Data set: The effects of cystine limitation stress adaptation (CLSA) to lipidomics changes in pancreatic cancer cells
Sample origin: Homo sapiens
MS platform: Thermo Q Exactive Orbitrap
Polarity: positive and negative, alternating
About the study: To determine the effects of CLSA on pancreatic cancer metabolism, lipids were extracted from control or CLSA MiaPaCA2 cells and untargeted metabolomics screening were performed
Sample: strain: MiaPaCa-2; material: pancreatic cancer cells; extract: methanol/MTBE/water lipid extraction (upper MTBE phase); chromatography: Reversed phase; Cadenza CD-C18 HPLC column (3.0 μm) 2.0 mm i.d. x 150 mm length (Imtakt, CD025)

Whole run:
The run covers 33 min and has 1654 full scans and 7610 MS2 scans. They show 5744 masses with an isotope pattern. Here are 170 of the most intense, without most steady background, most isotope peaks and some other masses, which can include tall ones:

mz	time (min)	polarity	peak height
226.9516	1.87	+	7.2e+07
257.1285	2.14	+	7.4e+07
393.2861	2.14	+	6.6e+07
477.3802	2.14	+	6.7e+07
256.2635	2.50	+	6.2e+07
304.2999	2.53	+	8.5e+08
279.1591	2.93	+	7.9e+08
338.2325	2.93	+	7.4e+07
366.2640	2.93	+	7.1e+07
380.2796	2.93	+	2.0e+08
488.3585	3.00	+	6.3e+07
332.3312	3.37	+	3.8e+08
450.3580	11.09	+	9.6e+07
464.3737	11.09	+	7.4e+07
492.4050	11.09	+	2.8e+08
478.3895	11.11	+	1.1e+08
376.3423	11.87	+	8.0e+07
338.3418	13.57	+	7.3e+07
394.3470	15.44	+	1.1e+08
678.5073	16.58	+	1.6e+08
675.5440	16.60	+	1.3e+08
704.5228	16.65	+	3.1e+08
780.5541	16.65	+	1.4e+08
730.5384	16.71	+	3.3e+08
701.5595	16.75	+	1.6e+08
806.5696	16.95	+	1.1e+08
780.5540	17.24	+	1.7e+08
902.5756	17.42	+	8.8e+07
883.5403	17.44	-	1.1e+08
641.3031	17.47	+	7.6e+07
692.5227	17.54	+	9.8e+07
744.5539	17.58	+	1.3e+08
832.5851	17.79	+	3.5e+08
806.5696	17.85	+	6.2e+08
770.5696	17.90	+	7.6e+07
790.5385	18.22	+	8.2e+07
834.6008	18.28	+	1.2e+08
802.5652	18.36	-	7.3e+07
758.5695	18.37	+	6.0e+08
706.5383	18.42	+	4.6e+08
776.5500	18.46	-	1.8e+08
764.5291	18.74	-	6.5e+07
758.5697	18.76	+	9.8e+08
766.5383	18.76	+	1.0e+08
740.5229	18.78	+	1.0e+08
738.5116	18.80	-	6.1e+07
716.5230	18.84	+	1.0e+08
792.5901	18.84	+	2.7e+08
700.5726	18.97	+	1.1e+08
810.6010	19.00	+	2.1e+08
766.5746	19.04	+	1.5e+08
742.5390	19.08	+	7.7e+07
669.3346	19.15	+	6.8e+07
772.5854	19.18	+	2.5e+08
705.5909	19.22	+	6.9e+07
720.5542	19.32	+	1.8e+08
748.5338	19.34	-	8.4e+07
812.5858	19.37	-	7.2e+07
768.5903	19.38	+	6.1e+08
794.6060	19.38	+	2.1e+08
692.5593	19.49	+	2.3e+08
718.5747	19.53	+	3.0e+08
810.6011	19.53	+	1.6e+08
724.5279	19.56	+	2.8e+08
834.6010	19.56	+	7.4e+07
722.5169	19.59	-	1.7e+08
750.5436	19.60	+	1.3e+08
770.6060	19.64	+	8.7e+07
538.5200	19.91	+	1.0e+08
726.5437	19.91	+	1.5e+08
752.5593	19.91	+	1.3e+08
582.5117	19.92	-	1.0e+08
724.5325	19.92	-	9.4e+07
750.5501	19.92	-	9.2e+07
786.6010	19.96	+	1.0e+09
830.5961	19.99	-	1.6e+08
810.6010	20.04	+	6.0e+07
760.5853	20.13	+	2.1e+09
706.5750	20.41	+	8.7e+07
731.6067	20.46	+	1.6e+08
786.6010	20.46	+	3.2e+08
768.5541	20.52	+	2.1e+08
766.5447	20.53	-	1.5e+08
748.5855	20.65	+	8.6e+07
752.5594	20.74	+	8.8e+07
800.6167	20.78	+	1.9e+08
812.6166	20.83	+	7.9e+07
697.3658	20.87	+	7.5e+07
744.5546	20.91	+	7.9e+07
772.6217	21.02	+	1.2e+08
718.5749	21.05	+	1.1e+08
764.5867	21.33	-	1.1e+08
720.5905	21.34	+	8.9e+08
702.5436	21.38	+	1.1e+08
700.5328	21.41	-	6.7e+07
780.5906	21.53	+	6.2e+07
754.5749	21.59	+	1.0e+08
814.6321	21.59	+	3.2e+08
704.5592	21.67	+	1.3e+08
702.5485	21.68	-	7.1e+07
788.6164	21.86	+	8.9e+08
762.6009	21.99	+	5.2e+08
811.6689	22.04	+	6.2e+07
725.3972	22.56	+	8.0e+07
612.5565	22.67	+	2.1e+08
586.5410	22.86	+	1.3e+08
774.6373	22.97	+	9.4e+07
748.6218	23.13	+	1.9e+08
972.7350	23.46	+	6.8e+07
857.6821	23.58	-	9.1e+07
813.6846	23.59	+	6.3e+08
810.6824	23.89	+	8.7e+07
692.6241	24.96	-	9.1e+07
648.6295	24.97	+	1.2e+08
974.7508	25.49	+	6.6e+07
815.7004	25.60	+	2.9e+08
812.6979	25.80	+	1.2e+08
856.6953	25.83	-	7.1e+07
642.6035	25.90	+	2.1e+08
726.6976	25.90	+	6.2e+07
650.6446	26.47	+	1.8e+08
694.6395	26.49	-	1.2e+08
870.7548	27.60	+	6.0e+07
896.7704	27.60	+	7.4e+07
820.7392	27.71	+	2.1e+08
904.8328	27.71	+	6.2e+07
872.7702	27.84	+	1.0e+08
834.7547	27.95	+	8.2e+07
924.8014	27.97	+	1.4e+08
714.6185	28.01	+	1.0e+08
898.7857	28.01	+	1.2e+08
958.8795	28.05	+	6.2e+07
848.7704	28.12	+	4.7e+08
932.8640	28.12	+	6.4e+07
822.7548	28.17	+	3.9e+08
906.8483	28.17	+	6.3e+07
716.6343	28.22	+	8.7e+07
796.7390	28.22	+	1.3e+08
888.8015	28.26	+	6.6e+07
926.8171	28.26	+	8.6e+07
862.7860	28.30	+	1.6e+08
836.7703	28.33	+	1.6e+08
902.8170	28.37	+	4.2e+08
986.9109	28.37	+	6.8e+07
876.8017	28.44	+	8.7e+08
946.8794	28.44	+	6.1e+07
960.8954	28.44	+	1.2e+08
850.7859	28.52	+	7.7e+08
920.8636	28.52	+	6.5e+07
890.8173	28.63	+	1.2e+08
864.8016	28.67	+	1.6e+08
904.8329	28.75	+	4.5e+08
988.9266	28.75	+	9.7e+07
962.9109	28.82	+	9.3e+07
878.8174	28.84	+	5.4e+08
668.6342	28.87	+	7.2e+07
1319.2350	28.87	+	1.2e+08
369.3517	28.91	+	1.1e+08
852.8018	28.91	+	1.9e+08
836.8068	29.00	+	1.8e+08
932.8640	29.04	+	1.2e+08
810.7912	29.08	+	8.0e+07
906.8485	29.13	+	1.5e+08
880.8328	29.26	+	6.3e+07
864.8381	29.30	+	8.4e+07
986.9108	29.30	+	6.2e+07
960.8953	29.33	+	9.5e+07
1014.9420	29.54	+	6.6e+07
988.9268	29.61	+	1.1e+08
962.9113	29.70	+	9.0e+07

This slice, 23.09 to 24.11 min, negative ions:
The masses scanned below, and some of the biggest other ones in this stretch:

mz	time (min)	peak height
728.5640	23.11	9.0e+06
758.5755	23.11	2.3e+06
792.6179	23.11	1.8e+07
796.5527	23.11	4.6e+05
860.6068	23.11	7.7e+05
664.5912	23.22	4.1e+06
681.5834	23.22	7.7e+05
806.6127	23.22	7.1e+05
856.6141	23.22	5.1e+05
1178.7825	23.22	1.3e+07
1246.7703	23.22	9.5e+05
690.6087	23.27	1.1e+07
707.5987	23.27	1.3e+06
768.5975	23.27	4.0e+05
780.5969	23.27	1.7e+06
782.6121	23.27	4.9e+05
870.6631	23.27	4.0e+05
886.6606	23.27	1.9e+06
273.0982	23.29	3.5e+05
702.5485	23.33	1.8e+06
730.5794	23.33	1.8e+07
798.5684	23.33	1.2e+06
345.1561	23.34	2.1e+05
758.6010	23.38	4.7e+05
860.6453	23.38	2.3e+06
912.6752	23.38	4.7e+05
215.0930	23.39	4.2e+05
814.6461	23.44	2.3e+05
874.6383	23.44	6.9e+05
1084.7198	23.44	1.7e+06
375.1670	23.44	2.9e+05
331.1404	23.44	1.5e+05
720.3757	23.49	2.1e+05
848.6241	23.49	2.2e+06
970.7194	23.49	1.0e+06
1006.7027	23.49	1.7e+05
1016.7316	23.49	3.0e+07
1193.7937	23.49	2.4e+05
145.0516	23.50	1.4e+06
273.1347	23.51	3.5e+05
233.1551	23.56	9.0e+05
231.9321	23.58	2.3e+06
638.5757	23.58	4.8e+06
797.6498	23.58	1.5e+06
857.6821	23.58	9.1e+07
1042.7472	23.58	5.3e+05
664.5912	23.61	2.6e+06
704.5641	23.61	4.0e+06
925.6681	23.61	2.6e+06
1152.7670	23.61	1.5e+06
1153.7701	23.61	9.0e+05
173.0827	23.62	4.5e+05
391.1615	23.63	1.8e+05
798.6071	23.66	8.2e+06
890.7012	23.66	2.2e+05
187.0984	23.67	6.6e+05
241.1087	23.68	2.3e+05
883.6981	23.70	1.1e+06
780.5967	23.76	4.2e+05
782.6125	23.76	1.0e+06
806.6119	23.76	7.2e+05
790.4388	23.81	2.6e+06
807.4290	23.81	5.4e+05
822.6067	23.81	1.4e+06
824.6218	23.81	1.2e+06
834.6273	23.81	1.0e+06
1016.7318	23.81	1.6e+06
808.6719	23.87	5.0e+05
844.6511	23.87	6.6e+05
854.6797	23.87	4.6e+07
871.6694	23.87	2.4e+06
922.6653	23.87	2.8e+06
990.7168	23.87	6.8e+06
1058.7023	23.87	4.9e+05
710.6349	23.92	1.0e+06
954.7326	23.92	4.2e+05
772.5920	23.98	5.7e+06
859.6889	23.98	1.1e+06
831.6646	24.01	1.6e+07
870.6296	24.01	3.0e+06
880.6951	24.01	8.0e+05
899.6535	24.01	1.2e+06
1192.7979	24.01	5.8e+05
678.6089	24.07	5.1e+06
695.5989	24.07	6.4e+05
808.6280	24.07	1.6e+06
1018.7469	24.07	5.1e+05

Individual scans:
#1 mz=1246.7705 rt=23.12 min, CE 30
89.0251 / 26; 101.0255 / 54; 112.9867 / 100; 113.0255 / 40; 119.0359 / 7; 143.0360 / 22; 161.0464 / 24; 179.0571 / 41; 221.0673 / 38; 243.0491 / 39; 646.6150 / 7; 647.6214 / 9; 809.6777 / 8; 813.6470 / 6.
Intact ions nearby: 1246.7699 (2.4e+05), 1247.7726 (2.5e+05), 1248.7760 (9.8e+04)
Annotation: Composition C62H113NNaO22-; not identified further. Another ion of the same compound would help confirm this. Estimated probability 0.91.
Fragment ions:
- 89.0251 = C3H5O3-
- 101.0255 = C5H4NNa-•
- 112.9867 = C2H2NaO4-
- 113.0255 = C5H5O3-
- 119.0359 = C4H7O4-
- 143.0360 = C6H7O4-
- 161.0464 = C6H9O5-
- 179.0571 = C6H11O6-
- 221.0673 = C8H13O7-
- 243.0491 = C8H12NaO7-

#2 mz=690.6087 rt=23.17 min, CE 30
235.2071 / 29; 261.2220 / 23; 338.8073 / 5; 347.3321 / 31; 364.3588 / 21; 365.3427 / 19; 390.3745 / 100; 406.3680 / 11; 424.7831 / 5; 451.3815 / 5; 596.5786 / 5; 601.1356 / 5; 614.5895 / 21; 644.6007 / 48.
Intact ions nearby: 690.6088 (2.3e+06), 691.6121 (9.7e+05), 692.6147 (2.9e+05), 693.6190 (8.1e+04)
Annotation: Composition C43H80NO5-; not identified further. Estimated probability 1.00.
Fragment ions:
- 235.2071 = C16H27O-
- 261.2220 = C18H29O-
- 347.3321 = C24H43O-
- 364.3588 = C24H46NO-
- 365.3427 = C24H45O2-
- 390.3745 = C26H48NO-
- 406.3680 = C26H48NO2-
- 451.3815 = C28H51O4-
- 596.5786 = C41H74NO- (C2H6O4 lost)
- 614.5895 = C41H76NO2- (C2H4O3 lost)
- 644.6007 = C42H78NO3- (CH2O2 lost)

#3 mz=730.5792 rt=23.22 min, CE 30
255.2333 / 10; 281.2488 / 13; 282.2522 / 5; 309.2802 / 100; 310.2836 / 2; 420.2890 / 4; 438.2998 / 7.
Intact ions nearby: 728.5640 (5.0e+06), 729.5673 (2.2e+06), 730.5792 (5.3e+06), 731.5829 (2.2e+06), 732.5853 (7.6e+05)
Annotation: C41H81NO7P-; most likely C41H82NO7P as [M-H]-. No structure assigned. Estimated probability 0.98. Likely class: Glycerophospholipids.
Fragment ions:
- 255.2333 = C16H31O2-
- 281.2488 = C18H33O2-
- 309.2802 = C20H37O2-
- 438.2998 = C21H45NO6P-

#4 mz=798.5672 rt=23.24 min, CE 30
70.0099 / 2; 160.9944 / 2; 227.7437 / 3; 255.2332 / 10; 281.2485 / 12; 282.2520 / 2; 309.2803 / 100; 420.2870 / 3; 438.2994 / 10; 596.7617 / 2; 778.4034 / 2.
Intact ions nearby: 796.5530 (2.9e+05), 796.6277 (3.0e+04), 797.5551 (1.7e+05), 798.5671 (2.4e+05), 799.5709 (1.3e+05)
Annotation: Elutes with scan 3, and together they fit one molecule, C41H82NO7P, as [M-H]- there and [M-H+HCOONa]- here. A weak lead: PE O-36:1, C41H82NO7P, [M-H+HCOONa]-. Another ion of the same compound would help confirm this. Estimated probability 0.69.
Fragment ions:
- 255.2332 = C16H31O2-
- 281.2485 = C18H33O2-
- 309.2803 = C20H37O2-

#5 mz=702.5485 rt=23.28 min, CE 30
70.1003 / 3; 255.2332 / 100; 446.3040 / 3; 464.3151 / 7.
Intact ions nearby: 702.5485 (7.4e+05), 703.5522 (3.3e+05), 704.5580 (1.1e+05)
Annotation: C39H77NO7P-; most likely C39H78NO7P as [M-H]-. No structure assigned. Estimated probability 0.99. Likely class: Glycerophospholipids.
Fragment ions:
- 255.2332 = C16H31O2-
- 464.3151 = C23H47NO6P-

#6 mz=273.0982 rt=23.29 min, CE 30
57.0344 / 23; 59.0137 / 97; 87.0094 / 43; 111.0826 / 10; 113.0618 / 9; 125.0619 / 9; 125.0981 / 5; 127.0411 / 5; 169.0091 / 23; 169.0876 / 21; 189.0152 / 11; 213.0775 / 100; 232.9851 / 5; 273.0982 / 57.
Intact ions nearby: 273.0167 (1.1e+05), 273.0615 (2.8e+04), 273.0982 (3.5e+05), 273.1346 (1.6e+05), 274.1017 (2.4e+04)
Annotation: Composition C12H17O7-; not identified further. Estimated probability 0.99.
Fragment ions:
- 57.0344 = C3H5O-
- 59.0137 = C2H3O2-
- 87.0094 = C3H3O3- (C9H14O4 lost)
- 111.0826 = C7H11O- (C5H6O6 lost)
- 113.0618 = C6H9O2- (C6H8O5 lost)
- 125.0619 = C7H9O2- (C5H8O5 lost)
- 125.0981 = C8H13O- (C4H4O6 lost)
- 127.0411 = C6H7O3- (C6H10O4 lost)
- 169.0876 = C9H13O3- (C3H4O4 lost)
- 213.0775 = C10H13O5- (C2H4O2 lost)
- 273.0982 = C12H17O7- precursor

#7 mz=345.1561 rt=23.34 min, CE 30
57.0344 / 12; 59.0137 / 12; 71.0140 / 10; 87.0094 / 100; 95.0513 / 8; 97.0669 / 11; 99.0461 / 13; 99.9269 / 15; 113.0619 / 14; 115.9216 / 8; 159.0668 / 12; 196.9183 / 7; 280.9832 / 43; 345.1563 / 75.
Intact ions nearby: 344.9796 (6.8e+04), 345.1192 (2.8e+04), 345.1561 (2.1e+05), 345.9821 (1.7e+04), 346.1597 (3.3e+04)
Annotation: Tentative composition C16H25O8-. The call may need more than this one scan. Estimated probability 0.66.
Fragment ions:
- 57.0344 = C3H5O-
- 59.0137 = C2H3O2-
- 71.0140 = C3H3O2-
- 87.0094 = C3H3O3-
- 95.0513 = C6H7O-
- 97.0669 = C6H9O-
- 99.0461 = C5H7O2-
- 159.0668 = C7H11O4- (C9H14O4 lost)
- 345.1563 = C16H25O8- precursor

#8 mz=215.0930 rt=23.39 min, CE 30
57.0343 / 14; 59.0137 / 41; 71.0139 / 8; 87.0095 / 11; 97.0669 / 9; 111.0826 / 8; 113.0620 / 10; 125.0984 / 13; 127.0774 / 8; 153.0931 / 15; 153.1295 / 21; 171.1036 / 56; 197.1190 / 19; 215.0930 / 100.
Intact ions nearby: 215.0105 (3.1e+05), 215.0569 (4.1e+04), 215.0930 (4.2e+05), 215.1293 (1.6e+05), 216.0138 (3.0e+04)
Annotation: Tentative composition C10H15O5-. The call may need more than this one scan. Estimated probability 0.70. The spectrum may be mixed.
Fragment ions:
- 57.0343 = C3H5O- (C7H10O4 lost)
- 59.0137 = C2H3O2- (C8H12O3 lost)
- 71.0139 = C3H3O2- (C7H12O3 lost)
- 87.0095 = C3H3O3- (C7H12O2 lost)
- 97.0669 = C6H9O- (C4H6O4 lost)
- 111.0826 = C7H11O- (C3H4O4 lost)
- 127.0774 = C7H11O2- (C3H4O3 lost)
- 153.0931 = C9H13O2- (CH2O3 lost)
- 171.1036 = C9H15O3- (CO2 lost)
- 215.0930 = C10H15O5- precursor

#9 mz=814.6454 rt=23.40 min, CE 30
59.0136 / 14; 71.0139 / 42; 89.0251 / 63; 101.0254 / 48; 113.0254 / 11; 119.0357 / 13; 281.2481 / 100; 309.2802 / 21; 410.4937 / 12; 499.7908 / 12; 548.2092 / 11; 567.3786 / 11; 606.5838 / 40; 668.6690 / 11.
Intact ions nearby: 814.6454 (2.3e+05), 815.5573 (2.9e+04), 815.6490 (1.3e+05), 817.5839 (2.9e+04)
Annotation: Small ions: 89.0251 C3H5O3-, 71.0139 C3H3O2-, 59.0136 C2H3O2-.

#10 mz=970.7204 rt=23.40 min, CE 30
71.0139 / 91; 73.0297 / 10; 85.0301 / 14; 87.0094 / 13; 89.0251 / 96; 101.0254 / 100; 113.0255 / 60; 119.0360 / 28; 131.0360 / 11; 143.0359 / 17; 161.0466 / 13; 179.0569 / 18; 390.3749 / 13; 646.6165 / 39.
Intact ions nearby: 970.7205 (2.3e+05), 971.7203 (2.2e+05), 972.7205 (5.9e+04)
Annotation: C54H100NO13-; most likely C54H101NO13 as [M-H]-. No structure assigned. Estimated probability 0.94.
Fragment ions:
- 71.0139 = C3H3O2-
- 73.0297 = C3H5O2-
- 85.0301 = C4H5O2-
- 87.0094 = C3H3O3-
- 89.0251 = C3H5O3-
- 101.0254 = C4H5O3-
- 113.0255 = C5H5O3-
- 119.0360 = C4H7O4-
- 131.0360 = C5H7O4-
- 143.0359 = C6H7O4-
- 161.0466 = C6H9O5-
- 179.0569 = C6H11O6-
- 390.3749 = C26H48NO-
- 646.6165 = C42H80NO3-

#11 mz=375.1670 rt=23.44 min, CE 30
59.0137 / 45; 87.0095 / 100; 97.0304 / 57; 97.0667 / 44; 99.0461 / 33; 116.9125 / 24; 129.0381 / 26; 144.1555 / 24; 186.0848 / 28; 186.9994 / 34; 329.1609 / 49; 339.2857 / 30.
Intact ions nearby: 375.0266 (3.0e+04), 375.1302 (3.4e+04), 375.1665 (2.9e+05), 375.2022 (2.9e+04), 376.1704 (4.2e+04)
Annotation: Tentative composition C17H27O9-. Estimated probability 0.74.
Fragment ions:
- 59.0137 = C2H3O2-
- 87.0095 = C3H3O3-
- 97.0304 = C5H5O2-
- 97.0667 = C6H9O-
- 99.0461 = C5H7O2-
- 329.1609 = C16H25O7- (CH2O2 lost)

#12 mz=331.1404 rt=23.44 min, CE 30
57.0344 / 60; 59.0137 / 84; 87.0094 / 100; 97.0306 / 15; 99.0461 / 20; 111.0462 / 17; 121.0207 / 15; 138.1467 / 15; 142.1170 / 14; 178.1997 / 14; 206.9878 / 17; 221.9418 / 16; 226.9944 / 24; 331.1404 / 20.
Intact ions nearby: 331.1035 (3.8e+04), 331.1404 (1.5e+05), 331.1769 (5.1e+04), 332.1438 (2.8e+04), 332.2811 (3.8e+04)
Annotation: Tentative composition C15H23O8-. Estimated probability 0.65.
Fragment ions:
- 57.0344 = C3H5O-
- 59.0137 = C2H3O2-
- 87.0094 = C3H3O3-
- 97.0306 = C5H5O2-
- 99.0461 = C5H7O2-
- 111.0462 = C6H7O2-
- 331.1404 = C15H23O8- precursor

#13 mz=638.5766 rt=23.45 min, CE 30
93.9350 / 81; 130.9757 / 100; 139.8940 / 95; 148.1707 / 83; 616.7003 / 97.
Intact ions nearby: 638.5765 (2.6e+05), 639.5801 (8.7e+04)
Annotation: Likely inorganic or metal-containing ion. Estimated probability 0.65.

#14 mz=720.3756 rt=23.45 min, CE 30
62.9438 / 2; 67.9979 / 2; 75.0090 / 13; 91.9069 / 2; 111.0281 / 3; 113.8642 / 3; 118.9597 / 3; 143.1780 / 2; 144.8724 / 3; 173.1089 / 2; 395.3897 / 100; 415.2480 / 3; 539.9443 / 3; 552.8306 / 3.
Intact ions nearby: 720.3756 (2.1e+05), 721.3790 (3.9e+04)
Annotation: Tentative formulas, best first: C33H58N3O12S-, score 0.12. Small ions: 75.0090 C2H3O3-.

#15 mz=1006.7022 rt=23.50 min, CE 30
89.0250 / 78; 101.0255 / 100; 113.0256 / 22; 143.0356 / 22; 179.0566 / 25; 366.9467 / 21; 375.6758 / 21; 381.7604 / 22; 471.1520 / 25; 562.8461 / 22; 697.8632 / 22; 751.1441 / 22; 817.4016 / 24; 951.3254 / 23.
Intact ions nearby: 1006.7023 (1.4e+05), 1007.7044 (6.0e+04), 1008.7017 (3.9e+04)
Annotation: Tentative composition C54H101ClNO13-. Another ion of the same compound would help confirm this.

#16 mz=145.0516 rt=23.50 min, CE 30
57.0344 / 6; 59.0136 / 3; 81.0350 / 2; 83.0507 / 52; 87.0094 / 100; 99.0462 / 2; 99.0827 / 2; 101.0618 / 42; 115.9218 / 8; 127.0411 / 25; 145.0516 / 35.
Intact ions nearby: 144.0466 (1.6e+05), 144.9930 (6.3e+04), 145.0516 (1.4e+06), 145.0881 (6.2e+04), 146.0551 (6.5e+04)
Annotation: Tentative composition C6H9O4-. Estimated probability 0.90.
Fragment ions:
- 57.0344 = C3H5O- (C3H4O3 lost)
- 83.0507 = C5H7O- (CH2O3 lost)
- 87.0094 = C3H3O3- (C3H6O lost)
- 101.0618 = C5H9O2- (CO2 lost)
- 127.0411 = C6H7O3- (H2O lost)
- 145.0516 = C6H9O4- precursor

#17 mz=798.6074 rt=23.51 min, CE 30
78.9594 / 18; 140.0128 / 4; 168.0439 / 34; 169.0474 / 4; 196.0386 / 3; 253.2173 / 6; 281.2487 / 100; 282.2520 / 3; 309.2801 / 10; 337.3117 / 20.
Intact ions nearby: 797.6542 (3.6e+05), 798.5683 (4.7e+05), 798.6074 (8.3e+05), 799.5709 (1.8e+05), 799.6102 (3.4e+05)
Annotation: C45H85NO8P-; most likely C45H86NO8P as [M-H]-. No structure assigned. Estimated probability 0.96. Likely class: Glycerophospholipids.
Fragment ions:
- 78.9594 = O3P-
- 168.0439 = C4H11NO4P-
- 253.2173 = C16H29O2-
- 281.2487 = C18H33O2-
- 309.2801 = C20H37O2-
- 337.3117 = C22H41O2-

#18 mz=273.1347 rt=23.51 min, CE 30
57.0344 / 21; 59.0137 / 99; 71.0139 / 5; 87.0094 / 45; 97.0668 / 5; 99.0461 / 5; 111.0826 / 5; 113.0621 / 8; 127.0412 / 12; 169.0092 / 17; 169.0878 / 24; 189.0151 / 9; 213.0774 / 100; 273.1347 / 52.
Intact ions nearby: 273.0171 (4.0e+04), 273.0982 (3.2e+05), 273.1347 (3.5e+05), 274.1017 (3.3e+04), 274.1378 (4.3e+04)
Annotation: Composition C13H21O6-; not identified further. Estimated probability 1.00.
Fragment ions:
- 57.0344 = C3H5O-
- 59.0137 = C2H3O2-
- 71.0139 = C3H3O2-
- 87.0094 = C3H3O3- (C10H18O3 lost)
- 97.0668 = C6H9O- (C7H12O5 lost)
- 99.0461 = C5H7O2- (C8H14O4 lost)
- 111.0826 = C7H11O- (C6H10O5 lost)
- 169.0878 = C9H13O3- (C4H8O3 lost)
- 213.0774 = C10H13O5- (C3H8O lost)
- 273.1347 = C13H21O6- precursor

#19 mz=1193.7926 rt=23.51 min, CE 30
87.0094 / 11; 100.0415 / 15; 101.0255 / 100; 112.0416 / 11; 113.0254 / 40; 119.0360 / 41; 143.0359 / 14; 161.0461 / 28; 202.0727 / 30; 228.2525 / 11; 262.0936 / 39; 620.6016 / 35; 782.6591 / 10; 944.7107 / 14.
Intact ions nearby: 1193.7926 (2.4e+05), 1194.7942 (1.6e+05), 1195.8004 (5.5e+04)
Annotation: Small ions: 87.0094 C3H3O3-.

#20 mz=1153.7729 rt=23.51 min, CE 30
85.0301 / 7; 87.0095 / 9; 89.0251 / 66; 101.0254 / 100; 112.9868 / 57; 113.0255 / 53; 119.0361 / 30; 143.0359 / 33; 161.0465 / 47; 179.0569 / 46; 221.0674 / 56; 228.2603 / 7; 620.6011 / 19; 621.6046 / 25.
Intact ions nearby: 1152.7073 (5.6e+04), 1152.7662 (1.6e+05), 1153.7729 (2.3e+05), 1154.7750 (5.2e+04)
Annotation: Tentatively CCCCCCCCCCCCCC=CC(O)C(COC1OC(COC2OC(CO)C(OC3OC(CO)C(O)C(O)C3O)C(O)C2O)C(O)C(O)C1O)NC(=O)CCCCCCCCCCCCCCCCCCCCC or a related isomer (C58H109NO18, [M+HCOO]-). Estimated probability 0.52. Likely class: Sphingolipids. What was isolated is the M+1 isotope of that ion.

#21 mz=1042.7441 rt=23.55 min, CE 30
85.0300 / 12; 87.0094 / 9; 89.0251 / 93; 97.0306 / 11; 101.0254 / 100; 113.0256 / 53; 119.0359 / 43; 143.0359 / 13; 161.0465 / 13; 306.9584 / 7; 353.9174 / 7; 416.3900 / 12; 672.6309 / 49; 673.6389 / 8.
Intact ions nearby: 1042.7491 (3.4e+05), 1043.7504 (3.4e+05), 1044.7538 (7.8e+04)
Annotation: Small ions: 89.0251 C3H5O3-, 87.0094 C3H3O3-, 85.0300 C4H5O2-.

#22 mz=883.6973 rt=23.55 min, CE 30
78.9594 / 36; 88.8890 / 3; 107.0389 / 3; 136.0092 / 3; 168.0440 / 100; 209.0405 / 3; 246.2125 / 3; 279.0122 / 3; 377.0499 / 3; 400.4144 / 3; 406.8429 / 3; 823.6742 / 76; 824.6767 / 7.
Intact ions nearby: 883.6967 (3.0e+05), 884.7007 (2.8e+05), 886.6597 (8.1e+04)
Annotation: [M+HCOO]- of SM 44:3;O2, C49H95N2O6P. Estimated probability 0.97.
Fragment ions:
- 78.9594 = O3P-
- 168.0440 = C4H11NO4P-
- 823.6742 = C48H92N2O6P- (C2H4O2 lost)

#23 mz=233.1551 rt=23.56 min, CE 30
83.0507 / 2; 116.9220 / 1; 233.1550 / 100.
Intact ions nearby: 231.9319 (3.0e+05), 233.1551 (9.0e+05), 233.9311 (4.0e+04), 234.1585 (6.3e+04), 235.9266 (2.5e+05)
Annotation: Tentative composition C15H21O2-. This scan alone may not settle the call. Estimated probability 0.88.
Fragment ions:
- 83.0507 = C5H7O- (C10H14O lost)
- 233.1550 = C15H21O2- precursor

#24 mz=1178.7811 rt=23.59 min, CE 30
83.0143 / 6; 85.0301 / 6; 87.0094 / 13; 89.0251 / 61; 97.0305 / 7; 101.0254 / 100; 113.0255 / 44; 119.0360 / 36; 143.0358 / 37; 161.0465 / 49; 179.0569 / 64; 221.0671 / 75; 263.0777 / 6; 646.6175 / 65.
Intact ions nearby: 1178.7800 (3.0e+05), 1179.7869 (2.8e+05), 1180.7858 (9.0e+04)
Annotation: C61H112NO20-; most likely C60H111NO18 as [M+HCOO]-. No structure assigned. Estimated probability 0.95. Likely class: Sphingolipids.
Chance of each structure for C60H111NO18 [M+HCOO]-:
- CCCCCCCCC=CCCCCCCCCCCCCCC(=O)NC(COC1OC(CO)C(OC2OC(CO)C(OC3OC(CO)C(O)C(O)C3O)C(O)C2O)C(O)C1O)C(O)C=CCCCCCCCCCCCCC: 8%
- iGb3Cer d18:1/24:1, CCCCCCCCC=CCCCCCCCCCCCCCC(=O)NC(COC1OC(CO)C(OC2OC(CO)C(O)C(OC3OC(CO)C(O)C(O)C3O)C2O)C(O)C1O)C(O)C=CCCCCCCCCCCCCC: 5%
- none of these: 87%
Fragment ions:
- 83.0143 = C4H3O2-
- 85.0301 = C4H5O2-
- 87.0094 = C3H3O3-
- 89.0251 = C3H5O3-
- 97.0305 = C5H5O2-
- 101.0254 = C4H5O3-
- 119.0360 = C4H7O4-
- 143.0358 = C6H7O4-
- 161.0465 = C6H9O5-
- 179.0569 = C6H11O6-
- 221.0671 = C8H13O7-
- 263.0777 = C10H15O8-

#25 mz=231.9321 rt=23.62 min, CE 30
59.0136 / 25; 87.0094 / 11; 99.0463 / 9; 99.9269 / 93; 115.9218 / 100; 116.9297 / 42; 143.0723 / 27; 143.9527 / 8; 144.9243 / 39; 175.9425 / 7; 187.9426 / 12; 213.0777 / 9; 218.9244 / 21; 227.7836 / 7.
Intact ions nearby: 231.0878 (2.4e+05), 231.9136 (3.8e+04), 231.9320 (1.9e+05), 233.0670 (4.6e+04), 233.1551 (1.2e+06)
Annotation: Likely inorganic or metal-containing ion. Estimated probability 0.80.

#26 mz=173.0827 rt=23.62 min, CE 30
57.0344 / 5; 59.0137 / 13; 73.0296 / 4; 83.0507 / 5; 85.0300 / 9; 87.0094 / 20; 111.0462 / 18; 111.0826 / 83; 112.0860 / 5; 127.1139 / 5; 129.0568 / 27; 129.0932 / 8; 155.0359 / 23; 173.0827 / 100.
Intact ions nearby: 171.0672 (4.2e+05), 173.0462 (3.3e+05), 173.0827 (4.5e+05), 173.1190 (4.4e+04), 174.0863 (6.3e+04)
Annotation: Composition C8H13O4-; not identified further. Estimated probability 0.90.
Fragment ions:
- 57.0344 = C3H5O- (C5H8O3 lost)
- 59.0137 = C2H3O2- (C6H10O2 lost)
- 73.0296 = C3H5O2- (C5H8O2 lost)
- 83.0507 = C5H7O- (C3H6O3 lost)
- 85.0300 = C4H5O2- (C4H8O2 lost)
- 87.0094 = C3H3O3- (C5H10O lost)
- 111.0462 = C6H7O2- (C2H6O2 lost)
- 111.0826 = C7H11O- (CH2O3 lost)
- 129.0568 = C6H9O3- (C2H4O lost)
- 129.0932 = C7H13O2- (CO2 lost)
- 173.0827 = C8H13O4- precursor

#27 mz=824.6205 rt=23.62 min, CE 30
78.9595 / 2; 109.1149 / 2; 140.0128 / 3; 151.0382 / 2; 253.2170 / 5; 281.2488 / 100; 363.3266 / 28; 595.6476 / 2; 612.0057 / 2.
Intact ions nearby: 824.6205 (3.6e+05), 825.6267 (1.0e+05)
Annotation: Lipid: PE 18:1_24:2 (C47H88NO8P, [M-H]-).
Fragment ions:
- 253.2170 = C16H29O2-
- 281.2488 = C18H33O2-
- 363.3266 = C24H43O2-

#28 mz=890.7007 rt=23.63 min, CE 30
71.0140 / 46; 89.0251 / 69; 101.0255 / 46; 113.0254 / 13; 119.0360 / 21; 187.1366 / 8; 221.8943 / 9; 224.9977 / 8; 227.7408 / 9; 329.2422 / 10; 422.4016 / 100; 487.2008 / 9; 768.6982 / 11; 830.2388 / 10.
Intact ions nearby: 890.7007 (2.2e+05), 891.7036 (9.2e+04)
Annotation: Small ions: 89.0251 C3H5O3-, 71.0140 C3H3O2-.

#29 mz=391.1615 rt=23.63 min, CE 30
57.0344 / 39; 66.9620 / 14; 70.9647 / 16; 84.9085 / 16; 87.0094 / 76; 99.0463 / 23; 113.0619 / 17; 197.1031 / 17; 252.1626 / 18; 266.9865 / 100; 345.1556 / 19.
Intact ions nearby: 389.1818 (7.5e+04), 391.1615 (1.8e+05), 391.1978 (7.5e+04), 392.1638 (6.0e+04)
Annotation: Neutral losses: CH2O2 to 345.1556. Small ions: 87.0094 C3H3O3-, 57.0344 C3H5O-.

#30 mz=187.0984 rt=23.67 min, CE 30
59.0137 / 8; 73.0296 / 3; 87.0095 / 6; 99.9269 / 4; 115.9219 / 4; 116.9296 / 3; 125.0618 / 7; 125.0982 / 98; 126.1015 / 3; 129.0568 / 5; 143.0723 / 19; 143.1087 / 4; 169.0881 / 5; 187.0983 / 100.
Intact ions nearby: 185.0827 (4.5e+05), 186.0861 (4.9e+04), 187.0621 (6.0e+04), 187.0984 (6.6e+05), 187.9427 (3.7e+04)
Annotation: Tentative composition C9H15O4-. The call may need more than this one scan. Estimated probability 0.70.
Fragment ions:
- 59.0137 = C2H3O2- (C7H12O2 lost)
- 87.0095 = C3H3O3- (C6H12O lost)
- 125.0618 = C7H9O2- (C2H6O2 lost)
- 125.0982 = C8H13O- (CH2O3 lost)
- 129.0568 = C6H9O3- (C3H6O lost)
- 143.0723 = C7H11O3- (C2H4O lost)
- 169.0881 = C9H13O3- (H2O lost)
- 187.0983 = C9H15O4- precursor

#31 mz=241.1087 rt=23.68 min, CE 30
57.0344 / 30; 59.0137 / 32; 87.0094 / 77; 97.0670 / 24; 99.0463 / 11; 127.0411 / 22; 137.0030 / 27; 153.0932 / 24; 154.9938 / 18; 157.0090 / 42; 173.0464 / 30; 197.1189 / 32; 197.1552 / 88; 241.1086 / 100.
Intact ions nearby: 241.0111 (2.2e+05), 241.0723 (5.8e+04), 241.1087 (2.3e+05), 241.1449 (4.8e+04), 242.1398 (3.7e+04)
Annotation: Tentative composition C12H17O5-. Another ion of the same compound would help confirm this. Estimated probability 0.74. The spectrum may be mixed.
Fragment ions:
- 57.0344 = C3H5O- (C9H12O4 lost)
- 59.0137 = C2H3O2- (C10H14O3 lost)
- 87.0094 = C3H3O3- (C9H14O2 lost)
- 97.0670 = C6H9O- (C6H8O4 lost)
- 127.0411 = C6H7O3- (C6H10O2 lost)
- 153.0932 = C9H13O2- (C3H4O3 lost)
- 173.0464 = C7H9O5- (C5H8 lost)
- 197.1189 = C11H17O3- (CO2 lost)
- 241.1086 = C12H17O5- precursor

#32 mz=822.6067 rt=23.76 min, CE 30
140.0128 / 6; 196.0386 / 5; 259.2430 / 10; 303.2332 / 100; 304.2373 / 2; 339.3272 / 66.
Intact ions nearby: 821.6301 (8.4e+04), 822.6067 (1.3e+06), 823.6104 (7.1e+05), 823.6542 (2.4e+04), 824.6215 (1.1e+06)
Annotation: Fragments are those of a phosphatidylethanolamine. Mass fits PE 20:4_22:0, C47H86NO8P, as [M-H]-.
Fragment ions:
- 140.0128 = C2H7NO4P-
- 196.0386 = C5H11NO5P-
- 259.2430 = C19H31-
- 303.2332 = C20H31O2-
- 339.3272 = C22H43O2-

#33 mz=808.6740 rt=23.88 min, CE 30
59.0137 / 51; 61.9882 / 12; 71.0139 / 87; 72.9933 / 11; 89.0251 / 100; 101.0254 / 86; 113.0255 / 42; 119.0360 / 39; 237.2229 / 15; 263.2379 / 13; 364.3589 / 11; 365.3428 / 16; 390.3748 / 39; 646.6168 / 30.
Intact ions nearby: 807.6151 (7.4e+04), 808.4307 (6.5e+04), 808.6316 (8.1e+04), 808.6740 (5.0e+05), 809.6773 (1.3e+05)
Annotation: Small ions: 89.0251 C3H5O3-, 72.9933 C2HO3-, 71.0139 C3H3O2-, 59.0137 C2H3O2-.

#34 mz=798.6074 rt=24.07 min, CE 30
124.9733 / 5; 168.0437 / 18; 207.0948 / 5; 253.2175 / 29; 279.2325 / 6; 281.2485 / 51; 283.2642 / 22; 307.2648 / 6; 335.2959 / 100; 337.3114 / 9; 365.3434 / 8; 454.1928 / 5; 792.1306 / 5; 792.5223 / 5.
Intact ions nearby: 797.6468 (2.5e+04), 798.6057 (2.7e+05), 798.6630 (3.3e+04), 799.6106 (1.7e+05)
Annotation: C45H85NO8P-; most likely C45H86NO8P as [M-H]-. No structure assigned. Estimated probability 0.95. Likely class: Glycerophospholipids.
Fragment ions:
- 168.0437 = C4H11NO4P-
- 253.2175 = C16H29O2-
- 279.2325 = C18H31O2-
- 281.2485 = C18H33O2-
- 283.2642 = C18H35O2-
- 307.2648 = C20H35O2-
- 335.2959 = C22H39O2-
- 337.3114 = C22H41O2-
- 365.3434 = C24H45O2-

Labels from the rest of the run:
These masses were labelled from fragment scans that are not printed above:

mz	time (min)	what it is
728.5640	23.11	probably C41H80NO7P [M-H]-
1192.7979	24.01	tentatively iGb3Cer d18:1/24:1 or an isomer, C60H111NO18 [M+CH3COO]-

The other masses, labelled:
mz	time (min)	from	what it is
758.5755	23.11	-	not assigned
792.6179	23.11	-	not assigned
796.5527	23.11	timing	probably [M-H+HCOONa]- of the molecule that gives 728.5640 (C41H80NO7P)
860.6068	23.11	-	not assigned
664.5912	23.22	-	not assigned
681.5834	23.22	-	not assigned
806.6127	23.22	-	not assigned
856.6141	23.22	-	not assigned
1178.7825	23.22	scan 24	probably C60H111NO18 [M+HCOO]-
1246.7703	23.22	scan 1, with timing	probably [M+HCOO+HCOONa]- of the molecule that gives 1178.7825 (C60H111NO18)
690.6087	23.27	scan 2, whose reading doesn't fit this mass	not assigned
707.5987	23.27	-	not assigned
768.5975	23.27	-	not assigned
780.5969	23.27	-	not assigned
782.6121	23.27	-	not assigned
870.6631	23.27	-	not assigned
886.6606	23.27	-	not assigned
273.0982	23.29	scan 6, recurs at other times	C12H17O7- (perhaps background, or a peak's tail)
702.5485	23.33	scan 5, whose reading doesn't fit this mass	not assigned
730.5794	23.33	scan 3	probably C41H82NO7P [M-H]-
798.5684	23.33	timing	probably [M-H+HCOONa]- of the molecule that gives 730.5794 (C41H82NO7P)
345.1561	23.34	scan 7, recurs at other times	tentatively C16H25O8- (perhaps background, or a peak's tail)
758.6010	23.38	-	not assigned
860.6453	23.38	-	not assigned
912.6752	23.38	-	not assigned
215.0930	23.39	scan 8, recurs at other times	tentatively C10H15O5- (the spectrum may be mixed) (perhaps background, or a peak's tail)
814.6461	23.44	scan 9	not assigned
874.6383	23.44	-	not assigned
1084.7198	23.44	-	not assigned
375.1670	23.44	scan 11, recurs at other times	tentatively C17H27O9- (perhaps background, or a peak's tail)
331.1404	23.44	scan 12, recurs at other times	tentatively C15H23O8- (perhaps background, or a peak's tail)
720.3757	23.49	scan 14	not assigned
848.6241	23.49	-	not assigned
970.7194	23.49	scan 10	probably C54H101NO13 [M-H]-
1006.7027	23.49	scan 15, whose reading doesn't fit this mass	not assigned
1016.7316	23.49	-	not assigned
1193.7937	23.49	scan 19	not assigned
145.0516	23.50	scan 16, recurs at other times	tentatively C6H9O4- (perhaps background, or a peak's tail)
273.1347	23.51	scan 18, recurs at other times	C13H21O6- (perhaps background, or a peak's tail)
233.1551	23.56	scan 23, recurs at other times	tentatively C15H21O2- (perhaps background, or a peak's tail)
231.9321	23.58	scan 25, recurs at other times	probably an inorganic or metal-containing ion (perhaps background, or a peak's tail)
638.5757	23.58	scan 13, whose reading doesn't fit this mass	not assigned
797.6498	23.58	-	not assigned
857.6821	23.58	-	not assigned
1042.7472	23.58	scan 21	not assigned
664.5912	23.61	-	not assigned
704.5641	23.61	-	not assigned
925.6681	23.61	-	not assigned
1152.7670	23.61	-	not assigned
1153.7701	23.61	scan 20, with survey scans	probably an isotope peak of 1152.7670
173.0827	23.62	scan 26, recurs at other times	C8H13O4- (perhaps background, or a peak's tail)
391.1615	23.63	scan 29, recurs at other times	not assigned (perhaps background, or a peak's tail)
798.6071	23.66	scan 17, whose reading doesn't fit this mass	not assigned
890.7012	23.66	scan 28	not assigned
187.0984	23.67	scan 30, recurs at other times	tentatively C9H15O4- (perhaps background, or a peak's tail)
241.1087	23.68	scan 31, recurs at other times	tentatively C12H17O5- (the spectrum may be mixed) (perhaps background, or a peak's tail)
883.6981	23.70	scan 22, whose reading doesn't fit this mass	not assigned
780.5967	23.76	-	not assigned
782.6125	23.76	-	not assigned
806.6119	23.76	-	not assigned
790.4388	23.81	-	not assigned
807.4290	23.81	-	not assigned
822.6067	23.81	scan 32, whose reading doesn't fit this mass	not assigned
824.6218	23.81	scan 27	PE 18:1_24:2, C47H88NO8P [M-H]-
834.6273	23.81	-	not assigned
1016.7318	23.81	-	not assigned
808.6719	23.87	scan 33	not assigned
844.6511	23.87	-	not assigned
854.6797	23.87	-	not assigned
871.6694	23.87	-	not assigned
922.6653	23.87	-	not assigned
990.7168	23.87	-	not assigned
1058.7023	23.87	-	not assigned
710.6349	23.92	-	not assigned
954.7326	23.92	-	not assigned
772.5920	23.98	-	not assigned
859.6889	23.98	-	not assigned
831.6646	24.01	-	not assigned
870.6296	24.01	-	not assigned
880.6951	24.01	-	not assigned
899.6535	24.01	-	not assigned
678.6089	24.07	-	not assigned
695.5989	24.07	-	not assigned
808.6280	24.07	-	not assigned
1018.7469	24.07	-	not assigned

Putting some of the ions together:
- At 23.11 min, 2 masses probably come from one molecule, C41H80NO7P: 728.5640 [M-H]- and 796.5527 [M-H+HCOONa]-.
- At 23.22 min, 2 masses probably come from one molecule, C60H111NO18: 1178.7825 [M+HCOO]- and 1246.7703 [M+HCOO+HCOONa]-.
- At 23.33 min, 2 masses probably come from one molecule, C41H82NO7P: 730.5794 [M-H]- and 798.5684 [M-H+HCOONa]-.